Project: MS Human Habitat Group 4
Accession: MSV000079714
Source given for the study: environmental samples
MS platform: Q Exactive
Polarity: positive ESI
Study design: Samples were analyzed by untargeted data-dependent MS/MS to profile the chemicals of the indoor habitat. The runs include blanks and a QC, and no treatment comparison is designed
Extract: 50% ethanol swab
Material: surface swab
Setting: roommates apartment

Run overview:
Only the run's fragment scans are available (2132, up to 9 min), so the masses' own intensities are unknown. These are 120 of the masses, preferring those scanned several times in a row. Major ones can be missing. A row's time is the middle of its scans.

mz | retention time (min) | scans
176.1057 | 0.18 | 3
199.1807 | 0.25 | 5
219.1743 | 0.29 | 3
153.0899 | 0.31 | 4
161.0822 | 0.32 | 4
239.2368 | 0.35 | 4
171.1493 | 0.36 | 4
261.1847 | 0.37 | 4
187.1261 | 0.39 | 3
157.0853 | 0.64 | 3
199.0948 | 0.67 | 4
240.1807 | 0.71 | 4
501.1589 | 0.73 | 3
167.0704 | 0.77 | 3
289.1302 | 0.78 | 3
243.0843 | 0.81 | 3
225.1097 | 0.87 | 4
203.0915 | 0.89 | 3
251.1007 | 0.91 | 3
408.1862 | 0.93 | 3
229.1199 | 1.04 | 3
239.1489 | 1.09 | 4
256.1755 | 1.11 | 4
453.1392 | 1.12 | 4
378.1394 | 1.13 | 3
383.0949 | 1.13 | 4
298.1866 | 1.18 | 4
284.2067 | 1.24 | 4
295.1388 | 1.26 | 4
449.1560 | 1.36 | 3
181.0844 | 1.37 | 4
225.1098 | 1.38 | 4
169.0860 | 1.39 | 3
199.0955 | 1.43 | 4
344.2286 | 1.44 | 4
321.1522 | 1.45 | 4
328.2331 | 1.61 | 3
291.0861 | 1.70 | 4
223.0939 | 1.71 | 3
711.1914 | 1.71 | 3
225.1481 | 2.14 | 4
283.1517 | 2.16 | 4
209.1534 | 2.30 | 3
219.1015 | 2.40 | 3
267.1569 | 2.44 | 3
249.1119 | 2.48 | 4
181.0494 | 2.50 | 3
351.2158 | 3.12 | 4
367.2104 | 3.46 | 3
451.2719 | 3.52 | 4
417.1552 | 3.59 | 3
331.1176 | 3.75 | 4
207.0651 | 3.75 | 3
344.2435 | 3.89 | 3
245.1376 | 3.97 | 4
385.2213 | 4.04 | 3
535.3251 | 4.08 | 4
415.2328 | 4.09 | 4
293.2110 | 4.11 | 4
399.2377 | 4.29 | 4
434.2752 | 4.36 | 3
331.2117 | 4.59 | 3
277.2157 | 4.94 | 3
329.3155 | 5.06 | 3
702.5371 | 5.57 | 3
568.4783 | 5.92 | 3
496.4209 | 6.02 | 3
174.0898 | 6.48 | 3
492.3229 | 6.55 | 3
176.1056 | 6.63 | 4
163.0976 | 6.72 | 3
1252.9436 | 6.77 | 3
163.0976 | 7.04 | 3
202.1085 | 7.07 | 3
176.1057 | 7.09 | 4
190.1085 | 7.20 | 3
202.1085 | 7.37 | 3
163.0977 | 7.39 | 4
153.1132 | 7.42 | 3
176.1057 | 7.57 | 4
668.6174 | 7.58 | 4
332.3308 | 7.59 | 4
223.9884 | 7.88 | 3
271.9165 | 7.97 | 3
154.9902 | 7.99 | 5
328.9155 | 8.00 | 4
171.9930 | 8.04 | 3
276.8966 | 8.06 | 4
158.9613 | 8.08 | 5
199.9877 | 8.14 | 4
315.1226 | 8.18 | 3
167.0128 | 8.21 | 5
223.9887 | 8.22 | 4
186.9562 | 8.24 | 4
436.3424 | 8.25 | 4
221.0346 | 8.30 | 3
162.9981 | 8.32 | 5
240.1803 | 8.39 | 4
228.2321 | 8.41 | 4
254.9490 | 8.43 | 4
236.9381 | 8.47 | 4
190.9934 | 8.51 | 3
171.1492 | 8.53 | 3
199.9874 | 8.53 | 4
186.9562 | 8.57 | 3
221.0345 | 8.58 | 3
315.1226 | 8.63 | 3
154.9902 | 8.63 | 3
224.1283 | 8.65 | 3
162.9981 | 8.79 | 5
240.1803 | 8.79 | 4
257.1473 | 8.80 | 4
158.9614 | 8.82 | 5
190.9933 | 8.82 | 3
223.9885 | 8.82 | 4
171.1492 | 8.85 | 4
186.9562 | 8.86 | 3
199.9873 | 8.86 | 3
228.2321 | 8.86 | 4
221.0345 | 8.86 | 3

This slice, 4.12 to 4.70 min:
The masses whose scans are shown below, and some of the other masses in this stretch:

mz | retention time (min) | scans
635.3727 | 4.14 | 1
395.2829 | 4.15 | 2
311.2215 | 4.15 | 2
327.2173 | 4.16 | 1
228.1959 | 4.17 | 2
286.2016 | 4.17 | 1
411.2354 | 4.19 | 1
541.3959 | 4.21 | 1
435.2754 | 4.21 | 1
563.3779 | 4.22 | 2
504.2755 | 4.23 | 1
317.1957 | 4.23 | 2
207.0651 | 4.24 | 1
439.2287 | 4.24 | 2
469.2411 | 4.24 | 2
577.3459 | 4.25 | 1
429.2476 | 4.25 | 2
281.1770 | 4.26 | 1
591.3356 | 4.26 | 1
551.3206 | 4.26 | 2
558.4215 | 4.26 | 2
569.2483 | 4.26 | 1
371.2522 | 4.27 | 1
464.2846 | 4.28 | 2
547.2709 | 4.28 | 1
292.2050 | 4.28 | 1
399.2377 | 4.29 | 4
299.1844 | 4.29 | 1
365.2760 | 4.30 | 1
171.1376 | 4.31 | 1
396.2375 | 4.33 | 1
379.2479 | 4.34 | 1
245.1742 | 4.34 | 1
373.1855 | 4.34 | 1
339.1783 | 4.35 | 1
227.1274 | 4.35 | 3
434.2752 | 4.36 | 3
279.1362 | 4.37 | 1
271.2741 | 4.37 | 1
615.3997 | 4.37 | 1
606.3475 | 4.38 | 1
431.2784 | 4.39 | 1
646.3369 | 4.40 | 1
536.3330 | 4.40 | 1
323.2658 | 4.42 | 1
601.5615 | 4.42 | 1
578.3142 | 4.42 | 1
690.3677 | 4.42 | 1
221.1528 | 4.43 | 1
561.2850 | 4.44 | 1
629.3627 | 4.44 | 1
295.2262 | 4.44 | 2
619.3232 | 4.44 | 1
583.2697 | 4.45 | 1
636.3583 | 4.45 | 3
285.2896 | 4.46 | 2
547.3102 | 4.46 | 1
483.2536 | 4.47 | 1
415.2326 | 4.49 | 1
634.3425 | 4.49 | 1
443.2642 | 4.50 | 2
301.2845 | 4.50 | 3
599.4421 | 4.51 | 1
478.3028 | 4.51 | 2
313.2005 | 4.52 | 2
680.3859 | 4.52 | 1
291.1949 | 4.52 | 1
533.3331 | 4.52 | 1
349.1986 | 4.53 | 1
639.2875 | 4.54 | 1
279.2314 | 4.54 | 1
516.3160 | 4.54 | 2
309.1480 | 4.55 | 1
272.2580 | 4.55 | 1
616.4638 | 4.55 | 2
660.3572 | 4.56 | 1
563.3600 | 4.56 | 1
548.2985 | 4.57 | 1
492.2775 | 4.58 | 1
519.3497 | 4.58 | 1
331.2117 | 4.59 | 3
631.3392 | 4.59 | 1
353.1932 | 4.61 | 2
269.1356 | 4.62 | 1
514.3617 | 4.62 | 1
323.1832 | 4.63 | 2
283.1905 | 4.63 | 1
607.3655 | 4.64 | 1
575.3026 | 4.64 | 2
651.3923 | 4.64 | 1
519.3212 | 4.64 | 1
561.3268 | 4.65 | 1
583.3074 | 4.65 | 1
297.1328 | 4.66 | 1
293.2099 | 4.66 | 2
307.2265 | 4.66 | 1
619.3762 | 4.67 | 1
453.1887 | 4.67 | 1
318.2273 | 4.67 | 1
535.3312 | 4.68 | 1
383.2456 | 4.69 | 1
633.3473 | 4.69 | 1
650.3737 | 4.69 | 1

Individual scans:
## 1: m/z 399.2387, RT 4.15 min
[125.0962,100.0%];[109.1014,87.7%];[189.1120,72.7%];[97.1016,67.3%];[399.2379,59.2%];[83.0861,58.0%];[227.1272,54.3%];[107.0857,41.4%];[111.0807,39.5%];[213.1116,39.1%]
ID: Composition C21H35O7+; not identified further.
Peak formulas, by exact mass: 399.2379: C21H35O7+ precursor; 227.1272: C12H19O4+; 213.1116: C11H17O4+; 189.1120: C9H17O4+; 111.0807: C7H11O+; 109.1014: C8H13+; 107.0857: C8H11+; 97.1016: C7H13+; 83.0861: C6H11+

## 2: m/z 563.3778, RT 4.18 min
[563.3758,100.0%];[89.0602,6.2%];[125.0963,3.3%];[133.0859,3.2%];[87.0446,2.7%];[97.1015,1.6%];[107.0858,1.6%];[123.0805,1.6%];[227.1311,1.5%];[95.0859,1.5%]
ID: Formula candidates: C29H55O10+, score 0.72. Top candidate: [M+H]+ of C29H54O10. Assuming C29H55O10+: fragment formulas: 123.0805 C8H11O+, 107.0858 C8H11+, 97.1015 C7H13+, 95.0859 C7H11+, 89.0602 C4H9O2+, 87.0446 C4H7O2+.

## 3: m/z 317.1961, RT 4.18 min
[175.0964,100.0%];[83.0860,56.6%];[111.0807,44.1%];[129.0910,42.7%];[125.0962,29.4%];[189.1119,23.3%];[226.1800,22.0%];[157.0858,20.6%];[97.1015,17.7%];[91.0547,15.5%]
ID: C16H29O6+; most likely C16H28O6 as [M+H]+. No structure assigned.
Peak formulas, by exact mass: 189.1119: C9H17O4+; 175.0964: C8H15O4+; 157.0858: C8H13O3+; 129.0910: C7H13O2+; 111.0807: C7H11O+; 97.1015: C7H13+; 91.0547: C7H7+; 83.0860: C6H11+

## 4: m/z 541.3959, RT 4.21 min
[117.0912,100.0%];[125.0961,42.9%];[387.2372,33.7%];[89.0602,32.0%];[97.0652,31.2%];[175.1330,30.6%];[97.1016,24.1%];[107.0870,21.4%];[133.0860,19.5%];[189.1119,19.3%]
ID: Tentatively PPG (9), CC(O)COC(C)COC(C)COC(C)COC(C)COC(C)COC(C)COC(C)COC(C)CO or a related isomer (C27H56O10, [M+H]+).
Peak formulas, by exact mass: 189.1119: C9H17O4+; 175.1330: C9H19O3+; 117.0912: C6H13O2+; 97.1016: C7H13+; 97.0652: C6H9O+; 89.0602: C4H9O2+
Structure candidates for C27H56O10 [M+H]+, most likely first: PPG (9), CC(O)COC(C)COC(C)COC(C)COC(C)COC(C)COC(C)COC(C)COC(C)CO: 0.33; not listed: 0.67

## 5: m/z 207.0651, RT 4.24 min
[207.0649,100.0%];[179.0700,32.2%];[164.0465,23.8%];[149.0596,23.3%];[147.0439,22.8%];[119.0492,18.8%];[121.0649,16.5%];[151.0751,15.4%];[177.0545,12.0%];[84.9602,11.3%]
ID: Composition C11H11O4+; not identified further.
Peak formulas, by exact mass: 207.0649: C11H11O4+ precursor; 179.0700: C10H11O3+ loss of CO; 177.0545: C10H9O3+ loss of CH2O; 164.0465: C9H8O3+•; 151.0751: C9H11O2+ loss of C2O2; 149.0596: C9H9O2+ loss of C2H2O2; 147.0439: C9H7O2+ loss of C2H4O2; 121.0649: C8H9O+ loss of C3H2O3; 119.0492: C8H7O+ loss of C3H4O3

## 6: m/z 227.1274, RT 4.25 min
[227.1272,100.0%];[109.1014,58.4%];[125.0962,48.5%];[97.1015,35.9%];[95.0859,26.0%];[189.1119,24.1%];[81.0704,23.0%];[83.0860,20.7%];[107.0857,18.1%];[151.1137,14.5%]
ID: Composition C12H19O4+; not identified further.
Peak formulas, by exact mass: 227.1272: C12H19O4+ precursor; 189.1119: C9H17O4+ loss of C3H2; 109.1014: C8H13+; 107.0857: C8H11+; 97.1015: C7H13+; 95.0859: C7H11+; 83.0860: C6H11+; 81.0704: C6H9+

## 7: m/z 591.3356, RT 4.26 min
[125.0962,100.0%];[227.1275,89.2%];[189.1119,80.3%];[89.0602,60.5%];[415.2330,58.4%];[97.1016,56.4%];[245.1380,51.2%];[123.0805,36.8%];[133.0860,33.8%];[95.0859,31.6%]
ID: Small ions: 123.0805 C8H11O+, 97.1016 C7H13+, 95.0859 C7H11+, 89.0602 C4H9O2+. Commonly read as 89.0602 (polyethylene glycol unit), though other structures fit. Formula candidates: C29H51O12+, score 0.30.

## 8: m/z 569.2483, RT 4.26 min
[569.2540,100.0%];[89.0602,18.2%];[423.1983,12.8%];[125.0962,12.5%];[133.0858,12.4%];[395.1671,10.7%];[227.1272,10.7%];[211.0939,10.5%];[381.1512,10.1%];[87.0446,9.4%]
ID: Small ions: 89.0602 C4H9O2+, 87.0446 C4H7O2+. Commonly read as 89.0602 (polyethylene glycol unit), though other structures fit.

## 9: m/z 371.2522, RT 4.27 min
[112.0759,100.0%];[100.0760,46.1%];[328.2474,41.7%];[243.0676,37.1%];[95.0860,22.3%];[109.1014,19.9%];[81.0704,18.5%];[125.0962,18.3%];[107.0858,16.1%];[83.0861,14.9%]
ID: Losses from the precursor: HNCO to 328.2474. Formula candidates: C19H35N2O5+, score 0.68. Top candidate: [M+H]+ of C19H34N2O5. Assuming C19H35N2O5+: assigned product ions: 328.2474 C18H34NO4+, 112.0759 C6H10NO+, 109.1014 C8H13+, 107.0858 C8H11+, 100.0760 C5H10NO+, 95.0860 C7H11+, 83.0861 C6H11+, 81.0704 C6H9+.

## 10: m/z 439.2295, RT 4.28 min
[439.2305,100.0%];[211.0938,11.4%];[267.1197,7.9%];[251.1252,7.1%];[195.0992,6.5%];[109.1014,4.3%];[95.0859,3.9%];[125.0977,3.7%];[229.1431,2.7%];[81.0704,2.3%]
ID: C21H36NaO8+; most likely C21H36O8 as [M+Na]+. No structure assigned.
Peak formulas, by exact mass: 439.2305: C21H36NaO8+ precursor; 267.1197: C12H20NaO5+; 251.1252: C12H20NaO4+; 229.1431: C12H21O4+; 211.0938: C9H16NaO4+; 195.0992: C9H16NaO3+; 109.1014: C8H13+; 95.0859: C7H11+; 81.0704: C6H9+

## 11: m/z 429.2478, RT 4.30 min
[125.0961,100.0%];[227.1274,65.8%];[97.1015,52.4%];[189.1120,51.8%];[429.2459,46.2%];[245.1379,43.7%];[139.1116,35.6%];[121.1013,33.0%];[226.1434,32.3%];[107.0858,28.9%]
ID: Composition C22H37O8+; not identified further.
Peak formulas, by exact mass: 429.2459: C22H37O8+ precursor; 245.1379: C12H21O5+; 227.1274: C12H19O4+; 189.1120: C9H17O4+; 139.1116: C9H15O+; 121.1013: C9H13+; 107.0858: C8H11+; 97.1015: C7H13+

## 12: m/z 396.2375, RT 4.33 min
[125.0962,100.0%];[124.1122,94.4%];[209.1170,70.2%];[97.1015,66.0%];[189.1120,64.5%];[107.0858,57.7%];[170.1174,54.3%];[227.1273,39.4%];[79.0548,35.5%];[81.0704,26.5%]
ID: Formula candidates: C21H34NO6+, score 0.85. Assuming C21H34NO6+: assigned product ions: 227.1273 C12H19O4+, 209.1170 C12H17O3+, 189.1120 C9H17O4+, 170.1174 C9H16NO2+, 107.0858 C8H11+, 97.1015 C7H13+, 81.0704 C6H9+, 79.0548 C6H7+.

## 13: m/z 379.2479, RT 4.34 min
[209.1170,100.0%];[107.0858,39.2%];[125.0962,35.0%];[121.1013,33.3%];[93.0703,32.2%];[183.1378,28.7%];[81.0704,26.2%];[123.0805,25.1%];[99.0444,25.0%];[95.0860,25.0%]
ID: C22H35O5+; most likely C22H34O5 as [M+H]+. No structure assigned.
Peak formulas, by exact mass: 209.1170: C12H17O3+; 183.1378: C11H19O2+; 123.0805: C8H11O+; 121.1013: C9H13+; 107.0858: C8H11+; 99.0444: C5H7O2+; 95.0860: C7H11+; 93.0703: C7H9+; 81.0704: C6H9+

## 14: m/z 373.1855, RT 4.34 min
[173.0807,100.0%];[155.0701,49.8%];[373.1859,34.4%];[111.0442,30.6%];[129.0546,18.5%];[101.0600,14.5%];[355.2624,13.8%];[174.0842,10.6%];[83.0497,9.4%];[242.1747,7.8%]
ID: Formula candidates: C18H29O8+, score 0.70. Top candidate: [M+H]+ of C18H28O8. Assuming C18H29O8+: assigned ions: 173.0807 C8H13O4+, 155.0701 C8H11O3+, 129.0546 C6H9O3+, 111.0442 C6H7O2+, 101.0600 C5H9O2+, 83.0497 C5H7O+.

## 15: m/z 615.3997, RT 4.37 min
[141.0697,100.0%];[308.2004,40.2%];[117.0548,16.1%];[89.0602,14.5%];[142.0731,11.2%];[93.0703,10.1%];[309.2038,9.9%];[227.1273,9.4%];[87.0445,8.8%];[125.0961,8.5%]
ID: Small ions: 141.0697 C11H9+, 117.0548 C5H9O3+, 93.0703 C7H9+, 89.0602 C4H9O2+, 87.0445 C4H7O2+. Formula candidates: C35H55N2O7+, score 0.50.

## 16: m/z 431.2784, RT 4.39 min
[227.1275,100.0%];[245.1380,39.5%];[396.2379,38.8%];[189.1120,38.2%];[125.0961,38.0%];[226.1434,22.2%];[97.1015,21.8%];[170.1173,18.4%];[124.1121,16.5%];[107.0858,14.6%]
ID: Small ions: 124.1121 C8H14N+, 107.0858 C8H11+, 97.1015 C7H13+.

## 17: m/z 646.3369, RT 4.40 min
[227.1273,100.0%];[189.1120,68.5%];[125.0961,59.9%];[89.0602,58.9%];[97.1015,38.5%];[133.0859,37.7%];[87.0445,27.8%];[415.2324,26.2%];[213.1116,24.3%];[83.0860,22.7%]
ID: Small ions: 97.1015 C7H13+, 89.0602 C4H9O2+, 87.0445 C4H7O2+, 83.0860 C6H11+. Commonly read as 89.0602 (polyethylene glycol unit), though other structures fit. Formula candidates: C38H48NO8+, score 0.30.

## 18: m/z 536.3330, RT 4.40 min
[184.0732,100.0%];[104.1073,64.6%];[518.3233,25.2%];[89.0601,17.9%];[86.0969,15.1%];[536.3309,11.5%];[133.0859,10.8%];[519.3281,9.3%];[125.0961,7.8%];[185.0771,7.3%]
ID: A weak lead: LPC 18:2;O, C26H50NO8P, [M+H]+.
Peak formulas, by exact mass: 536.3309: C26H51NO8P+ precursor; 518.3233: C26H49NO7P+ loss of H2O; 184.0732: C5H15NO4P+; 104.1073: C5H14NO+; 89.0601: C4H9O2+; 86.0969: C5H12N+

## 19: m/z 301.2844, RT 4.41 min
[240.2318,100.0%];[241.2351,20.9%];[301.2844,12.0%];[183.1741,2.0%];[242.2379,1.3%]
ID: [M+H]+ of C17H36N2O2; probably lauramidopropyl dimethylamine oxide, CCCCCCCCCCCC(=O)NCCC[N+](C)(C)[O-] or a near isomer. Likely class: Fatty Acyls.
Peak formulas, by exact mass: 301.2844: C17H37N2O2+ precursor; 240.2318: C15H30NO+ loss of C2H7NO

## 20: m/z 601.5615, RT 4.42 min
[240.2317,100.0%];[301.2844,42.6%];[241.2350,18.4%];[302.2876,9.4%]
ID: Comes out with scan 19, and the two masses fit one molecule, C17H36N2O2, as [M+H]+ there and [2M+H]+ here. That would make the ion C34H73N4O4+.
Peak formulas, by exact mass: 301.2844: C17H37N2O2+; 240.2317: C15H30NO+

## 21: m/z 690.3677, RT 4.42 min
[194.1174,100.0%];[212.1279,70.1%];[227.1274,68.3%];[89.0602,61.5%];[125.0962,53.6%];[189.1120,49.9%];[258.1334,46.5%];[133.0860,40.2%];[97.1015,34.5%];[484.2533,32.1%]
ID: Formula candidates: C33H56NO14+, score 0.77. Assuming C33H56NO14+: assigned ions: 484.2533 C24H38NO9+, 258.1334 C12H20NO5+, 227.1274 C12H19O4+, 212.1279 C11H18NO3+, 194.1174 C11H16NO2+, 189.1120 C9H17O4+, 97.1015 C7H13+, 89.0602 C4H9O2+.

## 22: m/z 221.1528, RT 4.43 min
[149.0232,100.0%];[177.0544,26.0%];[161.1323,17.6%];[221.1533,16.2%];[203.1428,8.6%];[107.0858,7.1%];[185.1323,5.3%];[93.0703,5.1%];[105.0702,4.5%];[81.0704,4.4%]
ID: C14H21O2+; most likely C14H20O2 as [M+H]+. No structure assigned. Much of the strong signal is not assigned to this ion.

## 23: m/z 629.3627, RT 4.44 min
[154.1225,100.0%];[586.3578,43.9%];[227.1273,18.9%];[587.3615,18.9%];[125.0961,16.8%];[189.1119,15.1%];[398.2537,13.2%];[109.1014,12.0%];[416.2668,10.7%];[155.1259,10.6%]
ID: C31H53N2O11+; most likely C31H52N2O11 as [M+H]+. No structure assigned.
Peak formulas, by exact mass: 586.3578: C30H52NO10+ loss of HNCO; 416.2668: C24H36N2O4+•; 398.2537: C21H36NO6+; 227.1273: C12H19O4+; 189.1119: C9H17O4+; 154.1225: C9H16NO+; 109.1014: C8H13+

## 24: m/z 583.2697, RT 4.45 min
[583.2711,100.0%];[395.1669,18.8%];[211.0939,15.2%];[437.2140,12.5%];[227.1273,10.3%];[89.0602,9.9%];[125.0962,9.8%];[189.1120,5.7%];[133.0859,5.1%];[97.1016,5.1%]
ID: Tentative composition C27H44NaO12+. Another ion of the same compound would help confirm this.
Peak formulas, by exact mass: 583.2711: C27H44NaO12+ precursor; 437.2140: C21H34NaO8+; 395.1669: C18H28NaO8+; 227.1273: C12H19O4+; 211.0939: C9H16NaO4+; 189.1120: C9H17O4+; 97.1016: C7H13+; 89.0602: C4H9O2+

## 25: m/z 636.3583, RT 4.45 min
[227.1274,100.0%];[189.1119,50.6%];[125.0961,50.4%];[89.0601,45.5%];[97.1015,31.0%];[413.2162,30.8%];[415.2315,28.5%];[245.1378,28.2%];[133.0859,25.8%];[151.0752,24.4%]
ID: C30H54NO13+; most likely C30H50O13 as [M+NH4]+. No structure assigned.
Peak formulas, by exact mass: 415.2315: C21H35O8+; 413.2162: C21H33O8+; 245.1378: C12H21O5+; 227.1274: C12H19O4+; 189.1119: C9H17O4+; 151.0752: C9H11O2+; 97.1015: C7H13+; 89.0601: C4H9O2+

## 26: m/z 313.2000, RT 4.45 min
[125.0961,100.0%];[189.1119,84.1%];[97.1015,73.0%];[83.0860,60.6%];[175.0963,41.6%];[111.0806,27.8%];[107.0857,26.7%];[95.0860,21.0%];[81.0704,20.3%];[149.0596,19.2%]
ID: Tentative composition C17H29O5+.
Peak formulas, by exact mass: 189.1119: C9H17O4+; 175.0963: C8H15O4+; 149.0596: C9H9O2+; 111.0806: C7H11O+; 107.0857: C8H11+; 97.1015: C7H13+; 95.0860: C7H11+; 83.0860: C6H11+; 81.0704: C6H9+

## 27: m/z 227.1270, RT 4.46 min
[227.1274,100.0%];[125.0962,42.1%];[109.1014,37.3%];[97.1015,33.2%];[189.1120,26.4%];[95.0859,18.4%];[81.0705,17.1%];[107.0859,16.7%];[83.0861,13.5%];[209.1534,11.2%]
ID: Composition C12H19O4+; not identified further. Possibly formed in the source.
Peak formulas, by exact mass: 227.1274: C12H19O4+ precursor; 189.1120: C9H17O4+ loss of C3H2; 109.1014: C8H13+; 107.0859: C8H11+; 97.1015: C7H13+; 95.0859: C7H11+; 83.0861: C6H11+; 81.0705: C6H9+

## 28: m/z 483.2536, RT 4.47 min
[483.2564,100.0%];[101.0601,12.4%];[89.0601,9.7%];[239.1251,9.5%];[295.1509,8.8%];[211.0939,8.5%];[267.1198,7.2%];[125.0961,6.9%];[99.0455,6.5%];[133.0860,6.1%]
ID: Tentative composition C23H40NaO9+.
Peak formulas, by exact mass: 483.2564: C23H40NaO9+ precursor; 295.1509: C14H24NaO5+; 267.1198: C12H20NaO5+; 239.1251: C11H20NaO4+; 211.0939: C9H16NaO4+; 101.0601: C5H9O2+; 89.0601: C4H9O2+

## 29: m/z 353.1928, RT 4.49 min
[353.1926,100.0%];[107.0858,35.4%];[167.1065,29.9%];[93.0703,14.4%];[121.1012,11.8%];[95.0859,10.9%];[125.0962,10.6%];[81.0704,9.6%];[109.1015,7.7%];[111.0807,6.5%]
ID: Tentative composition C17H30NaO6+. Another ion of the same compound would help confirm this.
Peak formulas, by exact mass: 353.1926: C17H30NaO6+ precursor; 167.1065: C10H15O2+; 121.1012: C9H13+; 111.0807: C7H11O+; 109.1015: C8H13+; 107.0858: C8H11+; 95.0859: C7H11+; 93.0703: C7H9+; 81.0704: C6H9+

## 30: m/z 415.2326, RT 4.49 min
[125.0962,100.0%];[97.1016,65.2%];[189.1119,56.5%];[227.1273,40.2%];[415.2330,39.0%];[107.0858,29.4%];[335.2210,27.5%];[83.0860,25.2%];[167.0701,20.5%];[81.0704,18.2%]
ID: Composition C21H35O8+; not identified further.
Peak formulas, by exact mass: 415.2330: C21H35O8+ precursor; 335.2210: C20H31O4+ loss of CH4O4; 227.1273: C12H19O4+; 189.1119: C9H17O4+; 167.0701: C9H11O3+; 107.0858: C8H11+; 97.1016: C7H13+; 83.0860: C6H11+; 81.0704: C6H9+

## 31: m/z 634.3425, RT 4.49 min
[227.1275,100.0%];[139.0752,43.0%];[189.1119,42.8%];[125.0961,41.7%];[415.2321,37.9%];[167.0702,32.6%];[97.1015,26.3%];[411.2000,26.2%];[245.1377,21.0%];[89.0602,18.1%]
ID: Tentative composition C30H52NO13+.
Peak formulas, by exact mass: 415.2321: C21H35O8+; 245.1377: C12H21O5+; 227.1275: C12H19O4+; 189.1119: C9H17O4+; 167.0702: C9H11O3+; 139.0752: C8H11O2+; 97.1015: C7H13+; 89.0602: C4H9O2+

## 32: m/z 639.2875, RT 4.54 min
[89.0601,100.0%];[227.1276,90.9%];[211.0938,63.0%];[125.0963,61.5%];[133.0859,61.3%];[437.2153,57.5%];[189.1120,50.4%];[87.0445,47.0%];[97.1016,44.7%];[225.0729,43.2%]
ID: Small ions: 97.1016 C7H13+, 89.0601 C4H9O2+, 87.0445 C4H7O2+. Commonly read as 89.0601 (polyethylene glycol unit), though other structures fit.

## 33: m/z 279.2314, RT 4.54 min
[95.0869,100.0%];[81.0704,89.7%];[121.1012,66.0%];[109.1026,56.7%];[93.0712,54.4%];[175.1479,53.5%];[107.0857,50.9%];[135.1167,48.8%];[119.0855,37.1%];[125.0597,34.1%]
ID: Composition C18H31O2+; not identified further. This scan alone may not settle the call.
Peak formulas, by exact mass: 175.1479: C13H19+; 135.1167: C10H15+; 125.0597: C7H9O2+; 121.1012: C9H13+; 119.0855: C9H11+; 107.0857: C8H11+; 81.0704: C6H9+

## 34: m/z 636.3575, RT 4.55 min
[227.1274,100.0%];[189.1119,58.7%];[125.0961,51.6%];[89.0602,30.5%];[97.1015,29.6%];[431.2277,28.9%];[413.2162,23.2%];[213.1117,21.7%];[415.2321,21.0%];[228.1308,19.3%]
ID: Tentative composition C30H54NO13+.
Peak formulas, by exact mass: 431.2277: C21H35O9+; 415.2321: C21H35O8+; 413.2162: C21H33O8+; 227.1274: C12H19O4+; 213.1117: C11H17O4+; 189.1119: C9H17O4+; 97.1015: C7H13+; 89.0602: C4H9O2+

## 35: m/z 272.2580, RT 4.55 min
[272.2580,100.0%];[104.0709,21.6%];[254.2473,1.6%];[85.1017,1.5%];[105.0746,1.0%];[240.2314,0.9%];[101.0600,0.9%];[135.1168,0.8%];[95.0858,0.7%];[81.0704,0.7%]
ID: [M+H]+ of C16H33NO2; probably 2-(Dodecyldimethylammonio)acetate, CCCCCCCCCCCC[N+](C)(C)CC(=O)[O-] or a near isomer. Likely class: Carboxylic acids and derivatives.
Peak formulas, by exact mass: 272.2580: C16H34NO2+ precursor; 254.2473: C16H32NO+ loss of H2O; 240.2314: C15H30NO+ loss of CH4O; 104.0709: C4H10NO2+; 85.1017: C6H13+

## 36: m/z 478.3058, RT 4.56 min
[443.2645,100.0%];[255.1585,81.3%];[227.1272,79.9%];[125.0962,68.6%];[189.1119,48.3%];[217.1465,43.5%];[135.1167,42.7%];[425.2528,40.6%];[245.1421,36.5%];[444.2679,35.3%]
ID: Small ions: 135.1167 C10H15+.

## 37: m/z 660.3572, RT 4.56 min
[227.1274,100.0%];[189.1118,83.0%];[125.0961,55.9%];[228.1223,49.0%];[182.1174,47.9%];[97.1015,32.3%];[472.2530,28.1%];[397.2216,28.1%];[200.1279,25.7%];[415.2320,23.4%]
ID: C32H54NO13+; most likely C32H53NO13 as [M+H]+. No structure assigned.
Peak formulas, by exact mass: 472.2530: C23H38NO9+; 415.2320: C21H35O8+; 397.2216: C21H33O7+; 228.1223: C11H18NO4+; 227.1274: C12H19O4+; 200.1279: C10H18NO3+; 189.1118: C9H17O4+; 182.1174: C10H16NO2+; 97.1015: C7H13+

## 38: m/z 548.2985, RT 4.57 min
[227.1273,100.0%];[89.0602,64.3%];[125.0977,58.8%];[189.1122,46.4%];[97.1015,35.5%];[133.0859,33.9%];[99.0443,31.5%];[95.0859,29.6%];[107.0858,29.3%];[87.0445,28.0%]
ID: Small ions: 107.0858 C8H11+, 99.0443 C5H7O2+, 97.1015 C7H13+, 95.0859 C7H11+, 89.0602 C4H9O2+, 87.0445 C4H7O2+. Commonly read as 89.0602 (polyethylene glycol unit), though other structures fit.

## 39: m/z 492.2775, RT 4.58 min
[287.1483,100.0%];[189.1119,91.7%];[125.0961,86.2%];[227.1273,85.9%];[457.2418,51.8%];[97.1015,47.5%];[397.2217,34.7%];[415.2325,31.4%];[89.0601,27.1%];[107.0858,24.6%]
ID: Losses from the precursor: H2O + NH3 to 457.2418. Small ions: 107.0858 C8H11+, 97.1015 C7H13+, 89.0601 C4H9O2+. Commonly read as 89.0601 (polyethylene glycol unit), though other structures fit.

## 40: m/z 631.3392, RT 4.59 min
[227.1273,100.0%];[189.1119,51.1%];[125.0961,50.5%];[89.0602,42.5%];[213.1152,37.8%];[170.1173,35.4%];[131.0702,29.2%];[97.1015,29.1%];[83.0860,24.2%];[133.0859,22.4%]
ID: Small ions: 131.0702 C6H11O3+, 97.1015 C7H13+, 89.0602 C4H9O2+, 83.0860 C6H11+. Commonly read as 89.0602 (polyethylene glycol unit), though other structures fit.

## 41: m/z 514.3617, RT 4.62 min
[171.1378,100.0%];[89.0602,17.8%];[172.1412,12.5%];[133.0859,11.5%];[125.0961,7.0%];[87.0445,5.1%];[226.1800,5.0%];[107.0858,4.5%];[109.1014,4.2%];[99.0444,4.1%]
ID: Small ions: 89.0602 C4H9O2+, 87.0445 C4H7O2+. Commonly read as 89.0602 (polyethylene glycol unit), though other structures fit.

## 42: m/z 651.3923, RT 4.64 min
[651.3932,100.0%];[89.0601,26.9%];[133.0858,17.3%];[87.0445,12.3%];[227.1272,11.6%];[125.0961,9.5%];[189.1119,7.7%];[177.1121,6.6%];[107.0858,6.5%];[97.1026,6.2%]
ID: Tentatively CCCCCCCC(=O)OCCOCCOCCOCCOCCOCCOCCOCCOCCOCCOCCO (C30H60O13, [M+Na]+). Likely class: Fatty Acyls. Another ion of the same compound would help confirm this.
Peak formulas, by exact mass: 651.3932: C30H60NaO13+ precursor; 227.1272: C12H19O4+; 189.1119: C9H17O4+; 177.1121: C8H17O4+; 107.0858: C8H11+; 89.0601: C4H9O2+; 87.0445: C4H7O2+

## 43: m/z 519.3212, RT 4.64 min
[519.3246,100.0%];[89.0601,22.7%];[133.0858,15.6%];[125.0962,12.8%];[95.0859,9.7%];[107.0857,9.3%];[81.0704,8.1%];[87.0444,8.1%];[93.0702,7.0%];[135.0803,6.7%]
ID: Small ions: 107.0857 C8H11+, 95.0859 C7H11+, 93.0702 C7H9+, 89.0601 C4H9O2+, 87.0444 C4H7O2+, 81.0704 C6H9+. Commonly read as 89.0601 (polyethylene glycol unit), though other structures fit.

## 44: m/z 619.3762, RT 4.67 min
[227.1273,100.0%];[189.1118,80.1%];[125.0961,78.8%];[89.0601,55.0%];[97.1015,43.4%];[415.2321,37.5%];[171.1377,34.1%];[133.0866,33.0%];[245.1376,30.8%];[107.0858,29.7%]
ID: Tentative composition C30H55N2O11+. Another ion of the same compound would help confirm this.
Peak formulas, by exact mass: 415.2321: C21H35O8+; 245.1376: C12H21O5+; 227.1273: C12H19O4+; 189.1118: C9H17O4+; 171.1377: C10H19O2+; 107.0858: C8H11+; 97.1015: C7H13+; 89.0601: C4H9O2+

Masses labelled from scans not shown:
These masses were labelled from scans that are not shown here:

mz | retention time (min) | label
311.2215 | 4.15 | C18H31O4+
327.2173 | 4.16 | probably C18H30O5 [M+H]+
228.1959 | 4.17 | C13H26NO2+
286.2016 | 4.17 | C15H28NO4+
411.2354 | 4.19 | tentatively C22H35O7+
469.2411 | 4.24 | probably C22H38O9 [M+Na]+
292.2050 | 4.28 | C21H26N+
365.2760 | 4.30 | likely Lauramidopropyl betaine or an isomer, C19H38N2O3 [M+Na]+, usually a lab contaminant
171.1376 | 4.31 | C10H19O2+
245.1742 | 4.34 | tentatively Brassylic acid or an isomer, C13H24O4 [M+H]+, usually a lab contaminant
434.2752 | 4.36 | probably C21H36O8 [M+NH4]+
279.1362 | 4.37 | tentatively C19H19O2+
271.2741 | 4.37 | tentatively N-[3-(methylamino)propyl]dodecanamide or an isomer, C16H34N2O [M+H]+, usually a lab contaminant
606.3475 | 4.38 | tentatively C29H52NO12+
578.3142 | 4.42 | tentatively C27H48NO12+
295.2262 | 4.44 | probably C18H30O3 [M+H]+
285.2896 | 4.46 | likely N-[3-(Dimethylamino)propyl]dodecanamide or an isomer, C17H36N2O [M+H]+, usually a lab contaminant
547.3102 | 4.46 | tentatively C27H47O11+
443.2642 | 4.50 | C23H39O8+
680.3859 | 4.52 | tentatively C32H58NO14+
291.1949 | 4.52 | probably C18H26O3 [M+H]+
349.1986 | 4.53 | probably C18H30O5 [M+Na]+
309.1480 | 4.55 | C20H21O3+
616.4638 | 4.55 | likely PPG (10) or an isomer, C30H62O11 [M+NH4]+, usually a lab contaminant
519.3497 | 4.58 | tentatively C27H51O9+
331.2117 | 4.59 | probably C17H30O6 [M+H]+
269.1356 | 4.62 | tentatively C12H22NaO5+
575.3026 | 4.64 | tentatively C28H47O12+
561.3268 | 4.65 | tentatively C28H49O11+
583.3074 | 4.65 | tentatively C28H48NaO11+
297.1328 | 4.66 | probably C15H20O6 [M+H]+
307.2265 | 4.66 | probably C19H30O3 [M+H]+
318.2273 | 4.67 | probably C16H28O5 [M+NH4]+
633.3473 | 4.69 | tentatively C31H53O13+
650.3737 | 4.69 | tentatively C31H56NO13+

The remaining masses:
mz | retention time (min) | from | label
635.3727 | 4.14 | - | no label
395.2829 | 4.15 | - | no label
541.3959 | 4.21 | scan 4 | tentatively PPG (9) or an isomer, C27H56O10 [M+H]+, usually a lab contaminant
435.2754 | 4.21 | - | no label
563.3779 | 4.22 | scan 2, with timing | probably [M+Na]+ of the molecule that gives 541.3959 (tentatively PPG (9) or an isomer), usually a lab contaminant
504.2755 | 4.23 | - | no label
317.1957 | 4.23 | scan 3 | probably C16H28O6 [M+H]+
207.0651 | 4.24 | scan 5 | C11H11O4+
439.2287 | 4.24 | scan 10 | probably C21H36O8 [M+Na]+
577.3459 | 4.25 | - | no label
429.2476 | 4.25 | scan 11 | C22H37O8+
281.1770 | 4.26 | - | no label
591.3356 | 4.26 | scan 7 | no label
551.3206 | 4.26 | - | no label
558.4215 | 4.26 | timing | probably [M+NH4]+ of the molecule that gives 541.3959 (tentatively PPG (9) or an isomer), usually a lab contaminant
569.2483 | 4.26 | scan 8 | no label
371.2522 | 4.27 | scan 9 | no label
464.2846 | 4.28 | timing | probably [M+NH4]+ of the molecule that gives 469.2411 (C22H38O9)
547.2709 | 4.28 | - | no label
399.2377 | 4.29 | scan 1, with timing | probably [M+H-H2O]+ of the molecule that gives 439.2287 (C21H36O8)
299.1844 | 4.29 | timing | probably [M+H-H2O]+ of the molecule that gives 317.1957 (C16H28O6)
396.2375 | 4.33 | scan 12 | no label
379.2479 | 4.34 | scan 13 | probably C22H34O5 [M+H]+
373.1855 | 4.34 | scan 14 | no label
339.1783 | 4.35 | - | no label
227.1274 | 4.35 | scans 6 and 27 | C12H19O4+
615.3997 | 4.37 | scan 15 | no label
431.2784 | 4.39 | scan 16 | no label
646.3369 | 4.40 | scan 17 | no label
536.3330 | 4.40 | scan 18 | tentatively LPC 18:2;O, C26H50NO8P [M+H]+
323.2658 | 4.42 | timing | probably [M+Na]+ of the molecule that gives 301.2845 (likely lauramidopropyl dimethylamine oxide or an isomer), usually a lab contaminant
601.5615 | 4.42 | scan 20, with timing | probably [2M+H]+ of the molecule that gives 301.2845 (likely lauramidopropyl dimethylamine oxide or an isomer), usually a lab contaminant
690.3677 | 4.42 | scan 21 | no label
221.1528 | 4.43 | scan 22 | probably C14H20O2 [M+H]+ (the spectrum may be mixed)
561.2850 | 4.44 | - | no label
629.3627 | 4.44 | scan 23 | probably C31H52N2O11 [M+H]+
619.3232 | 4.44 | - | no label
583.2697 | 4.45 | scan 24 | tentatively C27H44NaO12+
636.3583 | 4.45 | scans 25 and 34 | probably C30H50O13 [M+NH4]+
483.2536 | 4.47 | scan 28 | tentatively C23H40NaO9+
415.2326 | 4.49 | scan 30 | C21H35O8+
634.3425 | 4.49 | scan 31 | tentatively C30H52NO13+
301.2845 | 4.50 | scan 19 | likely lauramidopropyl dimethylamine oxide or an isomer, C17H36N2O2 [M+H]+, usually a lab contaminant
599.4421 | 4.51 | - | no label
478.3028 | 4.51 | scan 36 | no label
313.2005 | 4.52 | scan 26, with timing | probably [M+H-H2O]+ of the molecule that gives 331.2117 (C17H30O6)
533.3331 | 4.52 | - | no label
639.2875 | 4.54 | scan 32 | no label
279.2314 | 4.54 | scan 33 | probably C18H31O2+
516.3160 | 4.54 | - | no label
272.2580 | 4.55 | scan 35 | likely 2-(Dodecyldimethylammonio)acetate or an isomer, C16H33NO2 [M+H]+, usually a lab contaminant
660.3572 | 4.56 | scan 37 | probably C32H53NO13 [M+H]+
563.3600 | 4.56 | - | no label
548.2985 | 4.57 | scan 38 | no label
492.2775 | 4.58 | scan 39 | no label
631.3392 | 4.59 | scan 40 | no label
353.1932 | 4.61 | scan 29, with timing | probably [M+Na]+ of the molecule that gives 331.2117 (C17H30O6)
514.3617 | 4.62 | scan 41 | no label
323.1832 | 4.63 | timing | probably [M+Na]+ of the molecule that gives 318.2273 (C16H28O5)
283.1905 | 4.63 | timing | probably [M+H-H2O]+ of the molecule that gives 318.2273 (C16H28O5)
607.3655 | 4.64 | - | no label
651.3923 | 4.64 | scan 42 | tentatively CCCCCCCC(=O)OCCOCCOCCOCCOCCOCCOCCOCCOCCOCCOCCO, C30H60O13 [M+Na]+, usually a lab contaminant
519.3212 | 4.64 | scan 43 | no label
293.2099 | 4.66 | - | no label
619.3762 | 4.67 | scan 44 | tentatively C30H55N2O11+
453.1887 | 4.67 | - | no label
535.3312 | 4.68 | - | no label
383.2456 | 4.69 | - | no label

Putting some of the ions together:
- At 4.21 min, 3 masses probably come from one molecule, tentatively PPG (9) or an isomer (C27H56O10), usually a lab contaminant: 541.3959 [M+H]+, 563.3779 [M+Na]+ and 558.4215 [M+NH4]+.
- At 4.23 min, 2 masses probably come from one molecule, C16H28O6: 317.1957 [M+H]+ and 299.1844 [M+H-H2O]+.
- At 4.24 min, 2 masses probably come from one molecule, C21H36O8: 439.2287 [M+Na]+ and 399.2377 [M+H-H2O]+.
- At 4.24 min, 2 masses probably come from one molecule, C22H38O9: 469.2411 [M+Na]+ and 464.2846 [M+NH4]+.
- At 4.50 min, 3 masses probably come from one molecule, likely lauramidopropyl dimethylamine oxide or an isomer (C17H36N2O2), usually a lab contaminant: 301.2845 [M+H]+, 323.2658 [M+Na]+ and 601.5615 [2M+H]+.
- At 4.59 min, 3 masses probably come from one molecule, C17H30O6: 331.2117 [M+H]+, 353.1932 [M+Na]+ and 313.2005 [M+H-H2O]+.
- At 4.67 min, 3 masses probably come from one molecule, C16H28O5: 318.2273 [M+NH4]+, 323.1832 [M+Na]+ and 283.1905 [M+H-H2O]+.